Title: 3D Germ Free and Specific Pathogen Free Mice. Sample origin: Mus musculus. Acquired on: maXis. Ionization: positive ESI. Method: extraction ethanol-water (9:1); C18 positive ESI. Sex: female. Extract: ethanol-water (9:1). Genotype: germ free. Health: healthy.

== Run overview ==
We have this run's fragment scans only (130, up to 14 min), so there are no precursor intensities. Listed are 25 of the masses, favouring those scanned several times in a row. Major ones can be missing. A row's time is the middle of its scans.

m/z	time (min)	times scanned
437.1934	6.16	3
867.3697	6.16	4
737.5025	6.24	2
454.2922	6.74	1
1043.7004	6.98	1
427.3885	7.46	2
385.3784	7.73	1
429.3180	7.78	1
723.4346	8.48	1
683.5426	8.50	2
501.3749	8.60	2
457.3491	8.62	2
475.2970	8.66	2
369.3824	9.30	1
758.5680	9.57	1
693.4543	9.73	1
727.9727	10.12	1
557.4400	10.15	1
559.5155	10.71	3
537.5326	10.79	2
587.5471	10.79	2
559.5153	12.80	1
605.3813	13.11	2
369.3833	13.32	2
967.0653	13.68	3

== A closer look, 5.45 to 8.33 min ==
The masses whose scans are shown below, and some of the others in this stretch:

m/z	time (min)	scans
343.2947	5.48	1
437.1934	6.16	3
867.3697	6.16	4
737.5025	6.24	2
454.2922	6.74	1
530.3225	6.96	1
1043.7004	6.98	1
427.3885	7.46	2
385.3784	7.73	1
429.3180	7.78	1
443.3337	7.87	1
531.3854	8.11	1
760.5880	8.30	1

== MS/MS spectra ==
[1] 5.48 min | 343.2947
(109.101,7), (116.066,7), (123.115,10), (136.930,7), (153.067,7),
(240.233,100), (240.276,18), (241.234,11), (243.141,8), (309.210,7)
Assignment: Composition C19H39N2O3+; not identified further. Estimated probability 0.99. Likely class: Carboxylic acids and derivatives.
Assigned peaks:
- 240.233 = C15H30NO+ (loss of C4H9NO2)
- 109.101 = C8H13+

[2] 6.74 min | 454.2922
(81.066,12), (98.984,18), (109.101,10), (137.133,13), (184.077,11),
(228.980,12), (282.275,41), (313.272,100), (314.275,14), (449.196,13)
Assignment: Composition C21H45NO7P+; not identified further. Estimated probability 0.99. Likely class: Glycerophospholipids.
Assigned peaks:
- 313.272 = C19H37O3+ (loss of C2H8NO4P)
- 184.077 = C12H10NO+
- 137.133 = C10H17+
- 109.101 = C8H13+
- 98.984 = H4O4P+

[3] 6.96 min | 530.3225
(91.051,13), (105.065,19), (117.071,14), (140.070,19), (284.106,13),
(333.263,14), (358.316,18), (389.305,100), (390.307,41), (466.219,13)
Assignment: Lipid: LPE 22:4 (C27H48NO7P, [M+H]+).
Assigned peaks:
- 389.305 = C25H41O3+ (loss of C2H8NO4P)
- 140.070 = C7H10NO2+
- 117.071 = C9H9+

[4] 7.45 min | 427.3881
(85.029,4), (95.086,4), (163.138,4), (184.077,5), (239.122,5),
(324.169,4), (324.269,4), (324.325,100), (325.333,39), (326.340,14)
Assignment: Ion C25H51N2O3+, likely [M+H]+ of C25H50N2O3; structure open. Estimated probability 0.94. Likely class: Carboxylic acids and derivatives.
Candidates for C25H50N2O3 [M+H]+, with the chance of each:
- 38% carboxymethyl-dimethyl-[3-(octadecanoylamino)propyl]azanium, CCCCCCCCCCCCCCCCCC(=O)NCCC[N+](C)(C)CC(=O)[O-]
- 6% CC(C)CCCCCCCCCCCCCCC(=O)NCCC[N+](C)(C)CC(=O)[O-]
- 56% something else
Assigned peaks:
- 326.340 = C21H44NO+ (loss of C4H7NO2)
- 324.325 = C21H42NO+ (loss of C4H9NO2)
- 95.086 = C7H11+
- 85.029 = C4H5O2+

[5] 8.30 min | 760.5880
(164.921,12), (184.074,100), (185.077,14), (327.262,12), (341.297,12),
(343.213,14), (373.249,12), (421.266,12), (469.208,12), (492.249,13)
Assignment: Fragments are those of a phosphatidylcholine. Mass fits PC 34:1, C42H82NO8P, as [M+H]+.
Assigned peaks:
- 373.249 = C20H38O4P+
- 184.074 = C5H15NO4P+

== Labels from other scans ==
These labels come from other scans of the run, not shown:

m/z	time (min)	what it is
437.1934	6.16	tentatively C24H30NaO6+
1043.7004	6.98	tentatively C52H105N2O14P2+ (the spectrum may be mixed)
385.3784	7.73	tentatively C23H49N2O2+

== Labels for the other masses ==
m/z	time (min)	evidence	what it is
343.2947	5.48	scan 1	C19H39N2O3+
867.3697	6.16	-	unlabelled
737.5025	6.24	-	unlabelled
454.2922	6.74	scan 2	C21H45NO7P+
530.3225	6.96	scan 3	LPE 22:4, C27H48NO7P [M+H]+
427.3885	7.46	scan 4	probably C25H50N2O3 [M+H]+
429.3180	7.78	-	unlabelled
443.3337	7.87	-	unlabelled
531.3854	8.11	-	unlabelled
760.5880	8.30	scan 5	PC 34:1, C42H82NO8P [M+H]+